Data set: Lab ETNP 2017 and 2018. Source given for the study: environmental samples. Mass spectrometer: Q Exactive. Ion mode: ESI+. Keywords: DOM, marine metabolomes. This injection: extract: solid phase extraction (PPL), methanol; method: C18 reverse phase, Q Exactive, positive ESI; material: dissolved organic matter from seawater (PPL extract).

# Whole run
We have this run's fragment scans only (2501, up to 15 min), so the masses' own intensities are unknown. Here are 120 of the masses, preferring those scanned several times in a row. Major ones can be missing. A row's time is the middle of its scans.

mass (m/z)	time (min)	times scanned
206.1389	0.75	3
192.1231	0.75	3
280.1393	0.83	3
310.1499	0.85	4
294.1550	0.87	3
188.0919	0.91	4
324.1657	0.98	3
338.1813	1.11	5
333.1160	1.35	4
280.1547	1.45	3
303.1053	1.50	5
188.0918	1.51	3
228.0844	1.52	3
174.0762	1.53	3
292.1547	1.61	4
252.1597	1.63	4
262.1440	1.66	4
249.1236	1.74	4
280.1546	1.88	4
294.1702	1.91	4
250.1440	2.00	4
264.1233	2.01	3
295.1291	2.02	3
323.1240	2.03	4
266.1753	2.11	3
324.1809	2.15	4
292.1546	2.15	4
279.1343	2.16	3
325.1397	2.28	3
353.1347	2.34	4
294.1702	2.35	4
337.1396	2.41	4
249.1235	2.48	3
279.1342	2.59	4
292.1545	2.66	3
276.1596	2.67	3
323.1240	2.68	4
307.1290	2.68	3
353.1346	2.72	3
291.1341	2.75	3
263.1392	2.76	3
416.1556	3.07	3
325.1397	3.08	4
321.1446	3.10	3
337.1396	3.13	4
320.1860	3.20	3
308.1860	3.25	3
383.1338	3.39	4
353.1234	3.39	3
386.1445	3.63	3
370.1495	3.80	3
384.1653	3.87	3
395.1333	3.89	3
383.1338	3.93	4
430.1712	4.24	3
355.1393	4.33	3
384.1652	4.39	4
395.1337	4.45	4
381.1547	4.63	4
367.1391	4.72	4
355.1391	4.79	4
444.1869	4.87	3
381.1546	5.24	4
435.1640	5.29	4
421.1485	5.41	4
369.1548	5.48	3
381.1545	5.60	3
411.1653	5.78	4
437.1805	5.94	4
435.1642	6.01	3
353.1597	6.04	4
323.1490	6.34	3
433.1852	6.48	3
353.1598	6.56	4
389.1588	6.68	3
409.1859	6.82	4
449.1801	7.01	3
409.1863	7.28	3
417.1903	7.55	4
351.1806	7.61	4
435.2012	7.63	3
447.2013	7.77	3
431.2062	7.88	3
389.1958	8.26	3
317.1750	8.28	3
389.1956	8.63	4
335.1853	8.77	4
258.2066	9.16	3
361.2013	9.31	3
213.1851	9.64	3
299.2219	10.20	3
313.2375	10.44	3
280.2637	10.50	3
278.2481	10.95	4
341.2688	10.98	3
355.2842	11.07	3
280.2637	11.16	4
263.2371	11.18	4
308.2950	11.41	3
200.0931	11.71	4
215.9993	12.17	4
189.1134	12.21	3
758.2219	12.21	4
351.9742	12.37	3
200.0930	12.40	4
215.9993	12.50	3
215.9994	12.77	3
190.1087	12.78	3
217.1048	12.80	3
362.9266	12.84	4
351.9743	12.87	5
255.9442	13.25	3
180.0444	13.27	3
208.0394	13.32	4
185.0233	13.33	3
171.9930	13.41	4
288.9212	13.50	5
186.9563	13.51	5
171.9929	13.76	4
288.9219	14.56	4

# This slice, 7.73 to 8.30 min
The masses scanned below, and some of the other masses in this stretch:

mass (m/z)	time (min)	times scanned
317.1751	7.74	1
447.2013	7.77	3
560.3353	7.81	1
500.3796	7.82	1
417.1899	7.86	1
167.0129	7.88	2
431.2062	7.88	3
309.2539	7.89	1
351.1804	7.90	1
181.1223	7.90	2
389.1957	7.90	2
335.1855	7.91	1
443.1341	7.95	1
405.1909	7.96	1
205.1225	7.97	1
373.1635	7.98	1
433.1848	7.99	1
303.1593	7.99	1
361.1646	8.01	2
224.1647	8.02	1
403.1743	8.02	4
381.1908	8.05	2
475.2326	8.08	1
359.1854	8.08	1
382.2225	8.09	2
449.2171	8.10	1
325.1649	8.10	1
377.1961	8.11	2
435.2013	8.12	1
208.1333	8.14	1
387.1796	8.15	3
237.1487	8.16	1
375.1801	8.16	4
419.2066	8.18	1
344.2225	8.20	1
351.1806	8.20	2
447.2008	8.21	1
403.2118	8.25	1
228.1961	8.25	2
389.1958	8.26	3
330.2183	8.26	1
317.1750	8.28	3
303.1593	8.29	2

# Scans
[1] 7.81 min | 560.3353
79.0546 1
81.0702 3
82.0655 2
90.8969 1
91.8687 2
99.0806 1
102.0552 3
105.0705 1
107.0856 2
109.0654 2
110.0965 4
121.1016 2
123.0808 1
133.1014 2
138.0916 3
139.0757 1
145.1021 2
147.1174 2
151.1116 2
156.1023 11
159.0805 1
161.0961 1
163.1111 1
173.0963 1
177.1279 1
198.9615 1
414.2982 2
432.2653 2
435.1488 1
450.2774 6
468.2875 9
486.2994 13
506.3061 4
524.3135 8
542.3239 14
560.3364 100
Formula only (level 4): C28H50NO8P, [M+H]+.
Peaks: 560.3364 = precursor; 542.3239 = C28H49NO7P+ (loss of H2O); 524.3135 = C28H47NO6P+ (loss of 2 H2O); 486.2994 = C25H45NO6P+ (loss of C3H6O2); 468.2875 = C25H43NO5P+ (loss of C3H8O3); 450.2774 = C25H41NO4P+; 414.2982 = C19H45NO6P+; 177.1279 = C12H17O+; 173.0963 = C12H13O+; 163.1111 = C11H15O+; 161.0961 = C11H13O+; 159.0805 = C11H11O+; 156.1023 = C8H14NO2+; 151.1116 = C10H15O+; 147.1174 = C11H15+; 145.1021 = C11H13+; 139.0757 = C8H11O2+; 138.0916 = C8H12NO+; 133.1014 = C10H13+; 123.0808 = C8H11O+; 121.1016 = C9H13+; 110.0965 = C7H12N+; 109.0654 = C7H9O+; 107.0856 = C8H11+; 105.0705 = C8H9+; 102.0552 = C4H8NO2+; 99.0806 = C6H11O+; 82.0655 = C5H8N+; 81.0702 = C6H9+; 79.0546 = C6H7+

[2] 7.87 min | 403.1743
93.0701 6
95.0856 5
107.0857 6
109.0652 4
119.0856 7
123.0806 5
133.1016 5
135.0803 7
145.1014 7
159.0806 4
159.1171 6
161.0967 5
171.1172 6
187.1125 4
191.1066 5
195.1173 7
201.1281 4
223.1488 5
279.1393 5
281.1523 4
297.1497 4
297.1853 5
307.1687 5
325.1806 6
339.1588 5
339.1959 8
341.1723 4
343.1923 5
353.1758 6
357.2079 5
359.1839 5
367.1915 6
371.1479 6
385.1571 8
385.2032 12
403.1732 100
Ion formula probably C22H27O7+. A better scan would help confirm this. Estimated probability 0.71.
Peaks: 403.1732 = precursor; 339.1588 = C21H23O4+ (loss of CH2O2 + H2O); 325.1806 = C21H25O3+ (loss of CH2O4); 307.1687 = C21H23O2+ (loss of CH4O5); 297.1853 = C20H25O2+; 297.1497 = C19H21O3+; 279.1393 = C19H19O2+; 223.1488 = C17H19+; 201.1281 = C14H17O+; 195.1173 = C15H15+; 191.1066 = C12H15O2+; 187.1125 = C13H15O+; 171.1172 = C13H15+; 161.0967 = C11H13O+; 159.1171 = C12H15+; 159.0806 = C11H11O+; 145.1014 = C11H13+; 135.0803 = C9H11O+; 133.1016 = C10H13+; 123.0806 = C8H11O+; 119.0856 = C9H11+; 109.0652 = C7H9O+; 107.0857 = C8H11+; 95.0856 = C7H11+; 93.0701 = C7H9+

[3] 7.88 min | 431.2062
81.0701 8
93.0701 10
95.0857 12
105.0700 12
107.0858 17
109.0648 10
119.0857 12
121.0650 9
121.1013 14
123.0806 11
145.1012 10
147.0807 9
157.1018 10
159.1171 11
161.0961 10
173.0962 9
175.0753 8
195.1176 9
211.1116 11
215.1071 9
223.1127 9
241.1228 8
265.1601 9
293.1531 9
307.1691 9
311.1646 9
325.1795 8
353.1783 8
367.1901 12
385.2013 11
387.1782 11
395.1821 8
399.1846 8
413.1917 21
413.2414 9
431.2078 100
Ion formula probably C24H31O7+. Estimated probability 0.84.
Peaks: 431.2078 = precursor; 385.2013 = C23H29O5+ (loss of CH2O2); 367.1901 = C23H27O4+ (loss of CH2O2 + H2O); 325.1795 = C21H25O3+; 311.1646 = C20H23O3+; 307.1691 = C21H23O2+; 293.1531 = C20H21O2+; 241.1228 = C16H17O2+; 223.1127 = C16H15O+; 215.1071 = C14H15O2+; 211.1116 = C15H15O+; 195.1176 = C15H15+; 175.0753 = C11H11O2+; 173.0962 = C12H13O+; 161.0961 = C11H13O+; 159.1171 = C12H15+; 157.1018 = C12H13+; 147.0807 = C10H11O+; 145.1012 = C11H13+; 123.0806 = C8H11O+; 121.1013 = C9H13+; 121.0650 = C8H9O+; 119.0857 = C9H11+; 109.0648 = C7H9O+; 107.0858 = C8H11+; 105.0700 = C8H9+; 95.0857 = C7H11+; 93.0701 = C7H9+; 81.0701 = C6H9+

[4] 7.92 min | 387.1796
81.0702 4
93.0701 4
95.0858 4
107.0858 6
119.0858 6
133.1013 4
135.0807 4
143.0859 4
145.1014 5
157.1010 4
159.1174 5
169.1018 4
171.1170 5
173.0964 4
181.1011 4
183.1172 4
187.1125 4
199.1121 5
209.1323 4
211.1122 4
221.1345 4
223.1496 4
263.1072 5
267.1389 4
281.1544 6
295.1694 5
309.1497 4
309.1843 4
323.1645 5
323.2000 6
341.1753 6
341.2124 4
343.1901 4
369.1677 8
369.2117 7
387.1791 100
Composition C22H27O6+; not identified further. A better scan would help confirm this. Estimated probability 0.92.
Peaks: 387.1791 = precursor; 343.1901 = C21H27O4+ (loss of CO2); 341.1753 = C21H25O4+ (loss of CH2O2); 323.1645 = C21H23O3+ (loss of CH2O2 + H2O); 309.1843 = C21H25O2+ (loss of CH2O4); 309.1497 = C20H21O3+ (loss of C2H6O3); 295.1694 = C20H23O2+ (loss of C2H4O4); 281.1544 = C19H21O2+; 267.1389 = C18H19O2+; 211.1122 = C15H15O+; 209.1323 = C16H17+; 199.1121 = C14H15O+; 187.1125 = C13H15O+; 183.1172 = C14H15+; 181.1011 = C14H13+; 173.0964 = C12H13O+; 171.1170 = C13H15+; 169.1018 = C13H13+; 159.1174 = C12H15+; 157.1010 = C12H13+; 145.1014 = C11H13+; 143.0859 = C11H11+; 135.0807 = C9H11O+; 133.1013 = C10H13+; 119.0858 = C9H11+; 107.0858 = C8H11+; 95.0858 = C7H11+; 93.0701 = C7H9+; 81.0702 = C6H9+

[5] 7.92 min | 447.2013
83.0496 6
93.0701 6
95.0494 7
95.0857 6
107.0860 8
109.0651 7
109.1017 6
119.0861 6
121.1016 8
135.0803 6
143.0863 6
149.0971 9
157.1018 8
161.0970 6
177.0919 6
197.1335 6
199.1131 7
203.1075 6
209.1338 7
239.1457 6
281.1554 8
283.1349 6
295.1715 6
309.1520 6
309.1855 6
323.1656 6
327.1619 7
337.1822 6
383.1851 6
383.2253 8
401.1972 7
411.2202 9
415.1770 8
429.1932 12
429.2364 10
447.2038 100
C24H31O8+; most likely C24H30O8 as [M+H]+. No structure assigned. Estimated probability 0.71.
Peaks: 447.2038 = precursor; 401.1972 = C23H29O6+ (loss of CH2O2); 383.1851 = C23H27O5+ (loss of CH2O2 + H2O); 309.1855 = C21H25O2+; 203.1075 = C13H15O2+; 197.1335 = C15H17+; 177.0919 = C11H13O2+; 161.0970 = C11H13O+; 157.1018 = C12H13+; 149.0971 = C10H13O+; 143.0863 = C11H11+; 135.0803 = C9H11O+; 121.1016 = C9H13+; 119.0861 = C9H11+; 109.1017 = C8H13+; 109.0651 = C7H9O+; 107.0860 = C8H11+; 95.0857 = C7H11+; 95.0494 = C6H7O+; 93.0701 = C7H9+; 83.0496 = C5H7O+

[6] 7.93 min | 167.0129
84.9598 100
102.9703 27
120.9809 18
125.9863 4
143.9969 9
Likely inorganic or metal-containing ion. Estimated probability 0.80.

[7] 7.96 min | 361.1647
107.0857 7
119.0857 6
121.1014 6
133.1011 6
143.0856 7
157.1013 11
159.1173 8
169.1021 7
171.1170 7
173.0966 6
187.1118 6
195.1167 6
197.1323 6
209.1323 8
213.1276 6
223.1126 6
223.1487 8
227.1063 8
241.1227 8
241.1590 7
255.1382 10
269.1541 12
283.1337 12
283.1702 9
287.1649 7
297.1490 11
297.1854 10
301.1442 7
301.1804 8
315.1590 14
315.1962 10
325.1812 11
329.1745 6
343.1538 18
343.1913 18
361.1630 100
C20H25O6+; most likely C20H24O6 as [M+H]+. No structure assigned. Estimated probability 0.71.
Peaks: 361.1630 = precursor; 343.1538 = C20H23O5+ (loss of H2O); 315.1590 = C19H23O4+ (loss of CH2O2); 301.1442 = C18H21O4+ (loss of C2H4O2); 297.1490 = C19H21O3+ (loss of CH2O2 + H2O); 287.1649 = C18H23O3+ (loss of C2H2O3); 283.1702 = C19H23O2+ (loss of CH2O4); 283.1337 = C18H19O3+ (loss of C2H6O3); 269.1541 = C18H21O2+ (loss of C2H4O4); 255.1382 = C17H19O2+; 241.1590 = C17H21O+; 241.1227 = C16H17O2+; 227.1063 = C15H15O2+; 223.1487 = C17H19+; 223.1126 = C16H15O+; 213.1276 = C15H17O+; 209.1323 = C16H17+; 197.1323 = C15H17+; 195.1167 = C15H15+; 187.1118 = C13H15O+; 173.0966 = C12H13O+; 171.1170 = C13H15+; 169.1021 = C13H13+; 159.1173 = C12H15+; 157.1013 = C12H13+; 143.0856 = C11H11+; 133.1011 = C10H13+; 121.1014 = C9H13+; 119.0857 = C9H11+; 107.0857 = C8H11+

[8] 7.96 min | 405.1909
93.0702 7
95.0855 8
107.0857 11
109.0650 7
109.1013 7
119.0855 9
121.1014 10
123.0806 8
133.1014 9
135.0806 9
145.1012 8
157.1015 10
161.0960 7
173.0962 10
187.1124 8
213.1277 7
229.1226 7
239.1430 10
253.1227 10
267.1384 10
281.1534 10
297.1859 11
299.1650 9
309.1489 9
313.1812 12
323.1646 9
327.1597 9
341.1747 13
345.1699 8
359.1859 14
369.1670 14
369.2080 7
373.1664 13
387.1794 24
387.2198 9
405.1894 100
C22H29O7+; most likely C22H28O7 as [M+H]+. No structure assigned. Estimated probability 0.86.
Peaks: 405.1894 = precursor; 359.1859 = C21H27O5+ (loss of CH2O2); 345.1699 = C20H25O5+ (loss of C2H4O2); 341.1747 = C21H25O4+ (loss of CH2O2 + H2O); 327.1597 = C20H23O4+ (loss of C2H6O3); 323.1646 = C21H23O3+; 313.1812 = C20H25O3+ (loss of C2H4O4); 309.1489 = C20H21O3+; 299.1650 = C19H23O3+; 297.1859 = C20H25O2+; 281.1534 = C19H21O2+; 267.1384 = C18H19O2+; 253.1227 = C17H17O2+; 239.1430 = C17H19O+; 229.1226 = C15H17O2+; 213.1277 = C15H17O+; 187.1124 = C13H15O+; 173.0962 = C12H13O+; 161.0960 = C11H13O+; 157.1015 = C12H13+; 145.1012 = C11H13+; 135.0806 = C9H11O+; 133.1014 = C10H13+; 123.0806 = C8H11O+; 121.1014 = C9H13+; 119.0855 = C9H11+; 109.1013 = C8H13+; 109.0650 = C7H9O+; 107.0857 = C8H11+; 95.0855 = C7H11+; 93.0702 = C7H9+

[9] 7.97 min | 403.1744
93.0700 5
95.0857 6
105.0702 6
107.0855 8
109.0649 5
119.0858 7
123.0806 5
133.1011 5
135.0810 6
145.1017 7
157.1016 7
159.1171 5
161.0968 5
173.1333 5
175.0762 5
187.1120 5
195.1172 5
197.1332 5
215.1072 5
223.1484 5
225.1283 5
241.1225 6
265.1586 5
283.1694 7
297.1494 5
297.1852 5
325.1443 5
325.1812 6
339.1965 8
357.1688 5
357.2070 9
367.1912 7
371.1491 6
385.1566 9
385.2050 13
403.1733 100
Ion formula probably C22H27O7+. A better scan would help confirm this. Estimated probability 0.71.
Peaks: 403.1733 = precursor; 371.1491 = C21H23O6+ (loss of CH4O); 325.1812 = C21H25O3+ (loss of CH2O4); 325.1443 = C20H21O4+ (loss of C2H6O3); 297.1852 = C20H25O2+; 297.1494 = C19H21O3+; 283.1694 = C19H23O2+; 265.1586 = C19H21O+; 241.1225 = C16H17O2+; 225.1283 = C16H17O+; 223.1484 = C17H19+; 215.1072 = C14H15O2+; 197.1332 = C15H17+; 195.1172 = C15H15+; 187.1120 = C13H15O+; 175.0762 = C11H11O2+; 173.1333 = C13H17+; 161.0968 = C11H13O+; 159.1171 = C12H15+; 157.1016 = C12H13+; 145.1017 = C11H13+; 135.0810 = C9H11O+; 133.1011 = C10H13+; 123.0806 = C8H11O+; 119.0858 = C9H11+; 109.0649 = C7H9O+; 107.0855 = C8H11+; 105.0702 = C8H9+; 95.0857 = C7H11+; 93.0700 = C7H9+

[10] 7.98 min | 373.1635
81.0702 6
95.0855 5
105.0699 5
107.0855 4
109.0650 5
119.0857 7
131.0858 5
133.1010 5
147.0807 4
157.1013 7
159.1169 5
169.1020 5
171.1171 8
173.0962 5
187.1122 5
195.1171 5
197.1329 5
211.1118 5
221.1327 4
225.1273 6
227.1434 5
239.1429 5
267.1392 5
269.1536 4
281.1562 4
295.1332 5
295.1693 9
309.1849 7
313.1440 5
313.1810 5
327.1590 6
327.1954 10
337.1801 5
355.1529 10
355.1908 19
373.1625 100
Neutral losses: H2O to 355.1529, CH2O2 to 327.1590, C6H10O5 to 211.1118. By mass alone: 171.1171 C13H15+, 159.1169 C12H15+, 157.1013 C12H13+, 133.1010 C10H13+, 131.0858 C10H11+, 119.0857 C9H11+, 109.0650 C7H9O+, 107.0855 C8H11+, 105.0699 C8H9+, 95.0855 C7H11+, 81.0702 C6H9+.

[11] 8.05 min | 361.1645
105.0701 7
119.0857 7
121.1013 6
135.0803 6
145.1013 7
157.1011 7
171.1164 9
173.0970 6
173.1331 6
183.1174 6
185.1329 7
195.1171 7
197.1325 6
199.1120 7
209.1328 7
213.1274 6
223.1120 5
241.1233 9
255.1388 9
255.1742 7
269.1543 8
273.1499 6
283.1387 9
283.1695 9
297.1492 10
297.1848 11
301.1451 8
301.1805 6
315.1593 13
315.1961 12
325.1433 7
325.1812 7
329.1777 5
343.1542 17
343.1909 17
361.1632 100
C20H25O6+; most likely C20H24O6 as [M+H]+. No structure assigned. Estimated probability 0.85.
Peaks: 361.1632 = precursor; 343.1542 = C20H23O5+ (loss of H2O); 325.1433 = C20H21O4+ (loss of 2 H2O); 315.1593 = C19H23O4+ (loss of CH2O2); 297.1492 = C19H21O3+ (loss of CH2O2 + H2O); 283.1695 = C19H23O2+ (loss of CH2O4); 269.1543 = C18H21O2+ (loss of C2H4O4); 255.1742 = C18H23O+; 255.1388 = C17H19O2+; 241.1233 = C16H17O2+; 223.1120 = C16H15O+; 213.1274 = C15H17O+; 209.1328 = C16H17+; 199.1120 = C14H15O+; 197.1325 = C15H17+; 195.1171 = C15H15+; 185.1329 = C14H17+; 183.1174 = C14H15+; 173.1331 = C13H17+; 173.0970 = C12H13O+; 171.1164 = C13H15+; 157.1011 = C12H13+; 145.1013 = C11H13+; 135.0803 = C9H11O+; 121.1013 = C9H13+; 119.0857 = C9H11+; 105.0701 = C8H9+

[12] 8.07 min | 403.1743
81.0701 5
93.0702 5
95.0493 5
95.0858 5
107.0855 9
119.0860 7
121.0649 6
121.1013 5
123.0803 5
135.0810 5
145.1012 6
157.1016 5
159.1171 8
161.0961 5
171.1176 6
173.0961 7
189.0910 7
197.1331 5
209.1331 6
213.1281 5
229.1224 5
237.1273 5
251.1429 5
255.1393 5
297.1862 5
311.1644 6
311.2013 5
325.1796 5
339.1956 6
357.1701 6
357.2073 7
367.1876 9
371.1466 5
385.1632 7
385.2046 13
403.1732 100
Ion formula probably C22H27O7+. A better scan would help confirm this. Estimated probability 0.79.
Peaks: 403.1732 = precursor; 357.1701 = C21H25O5+ (loss of CH2O2); 325.1796 = C21H25O3+ (loss of CH2O4); 311.1644 = C20H23O3+ (loss of C2H4O4); 297.1862 = C20H25O2+; 251.1429 = C18H19O+; 237.1273 = C17H17O+; 229.1224 = C15H17O2+; 213.1281 = C15H17O+; 209.1331 = C16H17+; 197.1331 = C15H17+; 189.0910 = C12H13O2+; 173.0961 = C12H13O+; 171.1176 = C13H15+; 161.0961 = C11H13O+; 159.1171 = C12H15+; 157.1016 = C12H13+; 145.1012 = C11H13+; 135.0810 = C9H11O+; 123.0803 = C8H11O+; 121.1013 = C9H13+; 121.0649 = C8H9O+; 119.0860 = C9H11+; 107.0855 = C8H11+; 95.0858 = C7H11+; 95.0493 = C6H7O+; 93.0702 = C7H9+; 81.0701 = C6H9+

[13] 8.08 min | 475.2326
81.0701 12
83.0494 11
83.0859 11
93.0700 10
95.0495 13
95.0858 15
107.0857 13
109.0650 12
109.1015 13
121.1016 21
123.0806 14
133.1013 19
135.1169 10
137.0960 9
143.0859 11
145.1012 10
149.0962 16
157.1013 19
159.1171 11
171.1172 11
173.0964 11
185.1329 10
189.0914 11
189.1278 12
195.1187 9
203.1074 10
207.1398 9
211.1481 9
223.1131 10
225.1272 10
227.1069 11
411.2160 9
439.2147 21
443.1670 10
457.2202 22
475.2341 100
Composition C26H35O8+; not identified further. Estimated probability 0.93.
Candidates for C26H34O8 [M+H]+, with the chance of each: Terretonin D, C=C1CC2C3(C)CCC(=O)C(C)(C)C3C(=O)C(O)C2(C)C2C(=O)OC(C)(C(=O)OC)C(=O)C12C (0.19); Eupeniacetal B, C=C(C)C1=CCC2(C)C3C(=O)OC4OC(C)(C(=O)OC)C(=O)C(C)(CC2C1(C)CCC(=O)O)C43 (0.04); none of these (0.77)
Peaks: 475.2341 = precursor; 411.2160 = C25H31O5+ (loss of CH2O2 + H2O); 227.1069 = C15H15O2+; 225.1272 = C16H17O+; 211.1481 = C16H19+; 203.1074 = C13H15O2+; 189.1278 = C13H17O+; 189.0914 = C12H13O2+; 185.1329 = C14H17+; 173.0964 = C12H13O+; 171.1172 = C13H15+; 159.1171 = C12H15+; 157.1013 = C12H13+; 149.0962 = C10H13O+; 145.1012 = C11H13+; 143.0859 = C11H11+; 137.0960 = C9H13O+; 135.1169 = C10H15+; 133.1013 = C10H13+; 123.0806 = C8H11O+; 121.1016 = C9H13+; 109.1015 = C8H13+; 109.0650 = C7H9O+; 107.0857 = C8H11+; 95.0858 = C7H11+; 95.0495 = C6H7O+; 93.0700 = C7H9+; 83.0859 = C6H11+; 83.0494 = C5H7O+; 81.0701 = C6H9+

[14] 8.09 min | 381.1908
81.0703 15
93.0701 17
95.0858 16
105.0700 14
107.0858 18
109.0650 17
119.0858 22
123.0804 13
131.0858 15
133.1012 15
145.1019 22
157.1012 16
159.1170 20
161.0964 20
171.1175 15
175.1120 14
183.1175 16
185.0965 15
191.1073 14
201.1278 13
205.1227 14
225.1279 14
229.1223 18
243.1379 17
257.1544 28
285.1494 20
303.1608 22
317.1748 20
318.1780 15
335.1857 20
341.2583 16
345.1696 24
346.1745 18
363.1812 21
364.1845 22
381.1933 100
C20H29O7+; most likely C20H28O7 as [M+H]+. No structure assigned. Estimated probability 0.84.
Peaks: 381.1933 = precursor; 363.1812 = C20H27O6+ (loss of H2O); 345.1696 = C20H25O5+ (loss of 2 H2O); 335.1857 = C19H27O5+ (loss of CH2O2); 317.1748 = C19H25O4+ (loss of CH2O2 + H2O); 285.1494 = C18H21O3+; 257.1544 = C17H21O2+; 243.1379 = C16H19O2+; 229.1223 = C15H17O2+; 205.1227 = C13H17O2+; 201.1278 = C14H17O+; 191.1073 = C12H15O2+; 185.0965 = C13H13O+; 183.1175 = C14H15+; 175.1120 = C12H15O+; 171.1175 = C13H15+; 161.0964 = C11H13O+; 159.1170 = C12H15+; 157.1012 = C12H13+; 145.1019 = C11H13+; 133.1012 = C10H13+; 131.0858 = C10H11+; 123.0804 = C8H11O+; 119.0858 = C9H11+; 109.0650 = C7H9O+; 107.0858 = C8H11+; 105.0700 = C8H9+; 95.0858 = C7H11+; 93.0701 = C7H9+; 81.0703 = C6H9+

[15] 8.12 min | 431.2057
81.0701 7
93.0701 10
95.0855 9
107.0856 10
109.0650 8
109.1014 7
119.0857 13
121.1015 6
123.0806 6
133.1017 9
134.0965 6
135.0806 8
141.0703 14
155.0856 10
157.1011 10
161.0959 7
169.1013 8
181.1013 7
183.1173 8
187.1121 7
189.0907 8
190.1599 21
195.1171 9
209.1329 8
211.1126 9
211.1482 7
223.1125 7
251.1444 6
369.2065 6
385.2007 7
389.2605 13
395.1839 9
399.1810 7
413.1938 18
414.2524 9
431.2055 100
Composition C24H31O7+; not identified further. A better scan would help confirm this. Estimated probability 0.94.
Peaks: 431.2055 = precursor; 399.1810 = C23H27O6+ (loss of CH4O); 385.2007 = C23H29O5+ (loss of CH2O2); 369.2065 = C23H29O4+ (loss of CH2O3); 223.1125 = C16H15O+; 211.1482 = C16H19+; 211.1126 = C15H15O+; 209.1329 = C16H17+; 195.1171 = C15H15+; 189.0907 = C12H13O2+; 187.1121 = C13H15O+; 183.1173 = C14H15+; 181.1013 = C14H13+; 169.1013 = C13H13+; 161.0959 = C11H13O+; 157.1011 = C12H13+; 155.0856 = C12H11+; 141.0703 = C11H9+; 135.0806 = C9H11O+; 133.1017 = C10H13+; 123.0806 = C8H11O+; 121.1015 = C9H13+; 119.0857 = C9H11+; 109.1014 = C8H13+; 109.0650 = C7H9O+; 107.0856 = C8H11+; 95.0855 = C7H11+; 93.0701 = C7H9+; 81.0701 = C6H9+

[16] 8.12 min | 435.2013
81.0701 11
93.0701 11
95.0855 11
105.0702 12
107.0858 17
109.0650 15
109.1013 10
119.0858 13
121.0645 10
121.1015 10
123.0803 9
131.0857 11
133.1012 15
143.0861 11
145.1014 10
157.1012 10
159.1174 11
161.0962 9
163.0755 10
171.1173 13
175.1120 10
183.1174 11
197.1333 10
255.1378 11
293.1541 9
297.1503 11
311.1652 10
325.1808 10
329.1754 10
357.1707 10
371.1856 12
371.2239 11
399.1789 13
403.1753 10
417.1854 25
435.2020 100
Ion formula probably C23H31O8+. Estimated probability 0.79.
Peaks: 435.2020 = precursor; 403.1753 = C22H27O7+ (loss of CH4O); 371.1856 = C22H27O5+ (loss of CH2O2 + H2O); 357.1707 = C21H25O5+ (loss of C2H6O3); 329.1754 = C20H25O4+; 325.1808 = C21H25O3+; 311.1652 = C20H23O3+; 293.1541 = C20H21O2+; 255.1378 = C17H19O2+; 197.1333 = C15H17+; 183.1174 = C14H15+; 175.1120 = C12H15O+; 171.1173 = C13H15+; 163.0755 = C10H11O2+; 161.0962 = C11H13O+; 159.1174 = C12H15+; 157.1012 = C12H13+; 145.1014 = C11H13+; 143.0861 = C11H11+; 133.1012 = C10H13+; 131.0857 = C10H11+; 123.0803 = C8H11O+; 121.1015 = C9H13+; 121.0645 = C8H9O+; 119.0858 = C9H11+; 109.1013 = C8H13+; 109.0650 = C7H9O+; 107.0858 = C8H11+; 105.0702 = C8H9+; 95.0855 = C7H11+; 93.0701 = C7H9+; 81.0701 = C6H9+

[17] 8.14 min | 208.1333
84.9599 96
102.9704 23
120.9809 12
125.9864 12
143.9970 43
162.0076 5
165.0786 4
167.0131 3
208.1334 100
Ion formula probably C12H18NO2+. Much of the strong signal is not assigned to this ion.

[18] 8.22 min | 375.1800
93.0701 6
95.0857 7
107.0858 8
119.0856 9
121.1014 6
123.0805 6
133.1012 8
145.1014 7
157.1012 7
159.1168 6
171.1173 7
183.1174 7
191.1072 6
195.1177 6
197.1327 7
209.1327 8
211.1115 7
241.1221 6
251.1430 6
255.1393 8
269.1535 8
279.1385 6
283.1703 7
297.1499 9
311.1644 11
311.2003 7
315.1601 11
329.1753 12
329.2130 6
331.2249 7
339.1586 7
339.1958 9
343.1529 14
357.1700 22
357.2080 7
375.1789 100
Composition C21H27O6+; not identified further. A better scan would help confirm this. Estimated probability 0.93.
Peaks: 375.1789 = precursor; 357.1700 = C21H25O5+ (loss of H2O); 339.1586 = C21H23O4+ (loss of 2 H2O); 329.1753 = C20H25O4+ (loss of CH2O2); 315.1601 = C19H23O4+ (loss of C2H4O2); 311.1644 = C20H23O3+ (loss of CH2O2 + H2O); 283.1703 = C19H23O2+ (loss of C2H4O4); 279.1385 = C19H19O2+; 269.1535 = C18H21O2+; 255.1393 = C17H19O2+; 251.1430 = C18H19O+; 241.1221 = C16H17O2+; 211.1115 = C15H15O+; 209.1327 = C16H17+; 197.1327 = C15H17+; 195.1177 = C15H15+; 191.1072 = C12H15O2+; 183.1174 = C14H15+; 171.1173 = C13H15+; 159.1168 = C12H15+; 157.1012 = C12H13+; 145.1014 = C11H13+; 133.1012 = C10H13+; 123.0805 = C8H11O+; 121.1014 = C9H13+; 119.0856 = C9H11+; 107.0858 = C8H11+; 95.0857 = C7H11+; 93.0701 = C7H9+

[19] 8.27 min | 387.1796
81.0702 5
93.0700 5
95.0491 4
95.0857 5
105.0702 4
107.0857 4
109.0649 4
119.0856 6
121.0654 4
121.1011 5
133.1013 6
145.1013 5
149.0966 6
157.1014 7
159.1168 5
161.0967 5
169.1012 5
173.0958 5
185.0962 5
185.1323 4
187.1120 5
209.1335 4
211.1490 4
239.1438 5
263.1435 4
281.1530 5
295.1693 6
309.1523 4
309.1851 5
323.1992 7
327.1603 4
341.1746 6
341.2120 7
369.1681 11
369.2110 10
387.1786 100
Ion formula probably C22H27O6+. Estimated probability 0.57.
Peaks: 387.1786 = precursor; 341.1746 = C21H25O4+ (loss of CH2O2); 327.1603 = C20H23O4+ (loss of C2H4O2); 309.1851 = C21H25O2+ (loss of CH2O4); 295.1693 = C20H23O2+ (loss of C2H4O4); 281.1530 = C19H21O2+; 263.1435 = C19H19O+; 239.1438 = C17H19O+; 211.1490 = C16H19+; 209.1335 = C16H17+; 187.1120 = C13H15O+; 185.1323 = C14H17+; 185.0962 = C13H13O+; 173.0958 = C12H13O+; 169.1012 = C13H13+; 161.0967 = C11H13O+; 159.1168 = C12H15+; 157.1014 = C12H13+; 149.0966 = C10H13O+; 145.1013 = C11H13+; 133.1013 = C10H13+; 121.1011 = C9H13+; 121.0654 = C8H9O+; 119.0856 = C9H11+; 109.0649 = C7H9O+; 107.0857 = C8H11+; 105.0702 = C8H9+; 95.0857 = C7H11+; 95.0491 = C6H7O+; 93.0700 = C7H9+; 81.0702 = C6H9+

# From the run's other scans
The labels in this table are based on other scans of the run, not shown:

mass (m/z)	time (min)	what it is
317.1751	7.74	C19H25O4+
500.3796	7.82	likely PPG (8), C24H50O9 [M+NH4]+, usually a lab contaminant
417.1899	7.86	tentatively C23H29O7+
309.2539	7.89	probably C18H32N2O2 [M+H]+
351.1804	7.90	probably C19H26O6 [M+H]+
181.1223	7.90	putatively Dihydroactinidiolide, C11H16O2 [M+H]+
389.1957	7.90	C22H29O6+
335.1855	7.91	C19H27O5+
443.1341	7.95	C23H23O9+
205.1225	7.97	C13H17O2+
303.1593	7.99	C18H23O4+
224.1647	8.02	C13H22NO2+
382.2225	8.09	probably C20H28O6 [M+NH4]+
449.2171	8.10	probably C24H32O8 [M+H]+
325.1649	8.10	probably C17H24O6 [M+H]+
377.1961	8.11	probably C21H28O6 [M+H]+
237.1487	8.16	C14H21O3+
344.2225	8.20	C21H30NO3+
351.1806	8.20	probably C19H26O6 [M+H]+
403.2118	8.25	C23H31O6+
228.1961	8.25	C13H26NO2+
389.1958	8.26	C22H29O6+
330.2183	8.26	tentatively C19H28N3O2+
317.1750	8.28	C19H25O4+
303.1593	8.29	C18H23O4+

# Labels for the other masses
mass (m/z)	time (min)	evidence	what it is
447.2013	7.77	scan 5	probably C24H30O8 [M+H]+
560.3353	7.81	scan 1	probably C28H50NO8P [M+H]+
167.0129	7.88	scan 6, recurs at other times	probably an inorganic or metal-containing ion (perhaps background, or a peak's tail)
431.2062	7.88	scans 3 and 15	tentatively C24H31O7+
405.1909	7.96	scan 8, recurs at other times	probably C22H28O7 [M+H]+ (perhaps background, or a peak's tail)
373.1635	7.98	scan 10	unlabelled
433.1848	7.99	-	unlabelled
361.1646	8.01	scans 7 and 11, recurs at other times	probably C20H24O6 [M+H]+ (perhaps background, or a peak's tail)
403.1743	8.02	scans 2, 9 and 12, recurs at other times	tentatively C22H27O7+ (perhaps background, or a peak's tail)
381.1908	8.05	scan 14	probably C20H28O7 [M+H]+
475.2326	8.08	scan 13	C26H35O8+
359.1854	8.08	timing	probably [M+H-H2O]+ of the molecule that gives 377.1961 (C21H28O6)
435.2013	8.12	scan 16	tentatively C23H31O8+
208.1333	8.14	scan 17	tentatively C12H18NO2+ (the spectrum may be mixed)
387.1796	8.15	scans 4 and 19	probably C22H27O6+
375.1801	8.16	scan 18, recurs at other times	probably C21H27O6+ (perhaps background, or a peak's tail)
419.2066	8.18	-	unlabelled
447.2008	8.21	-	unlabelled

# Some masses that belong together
- At 8.11 min, 2 masses probably come from one molecule, C21H28O6: 377.1961 [M+H]+ and 359.1854 [M+H-H2O]+.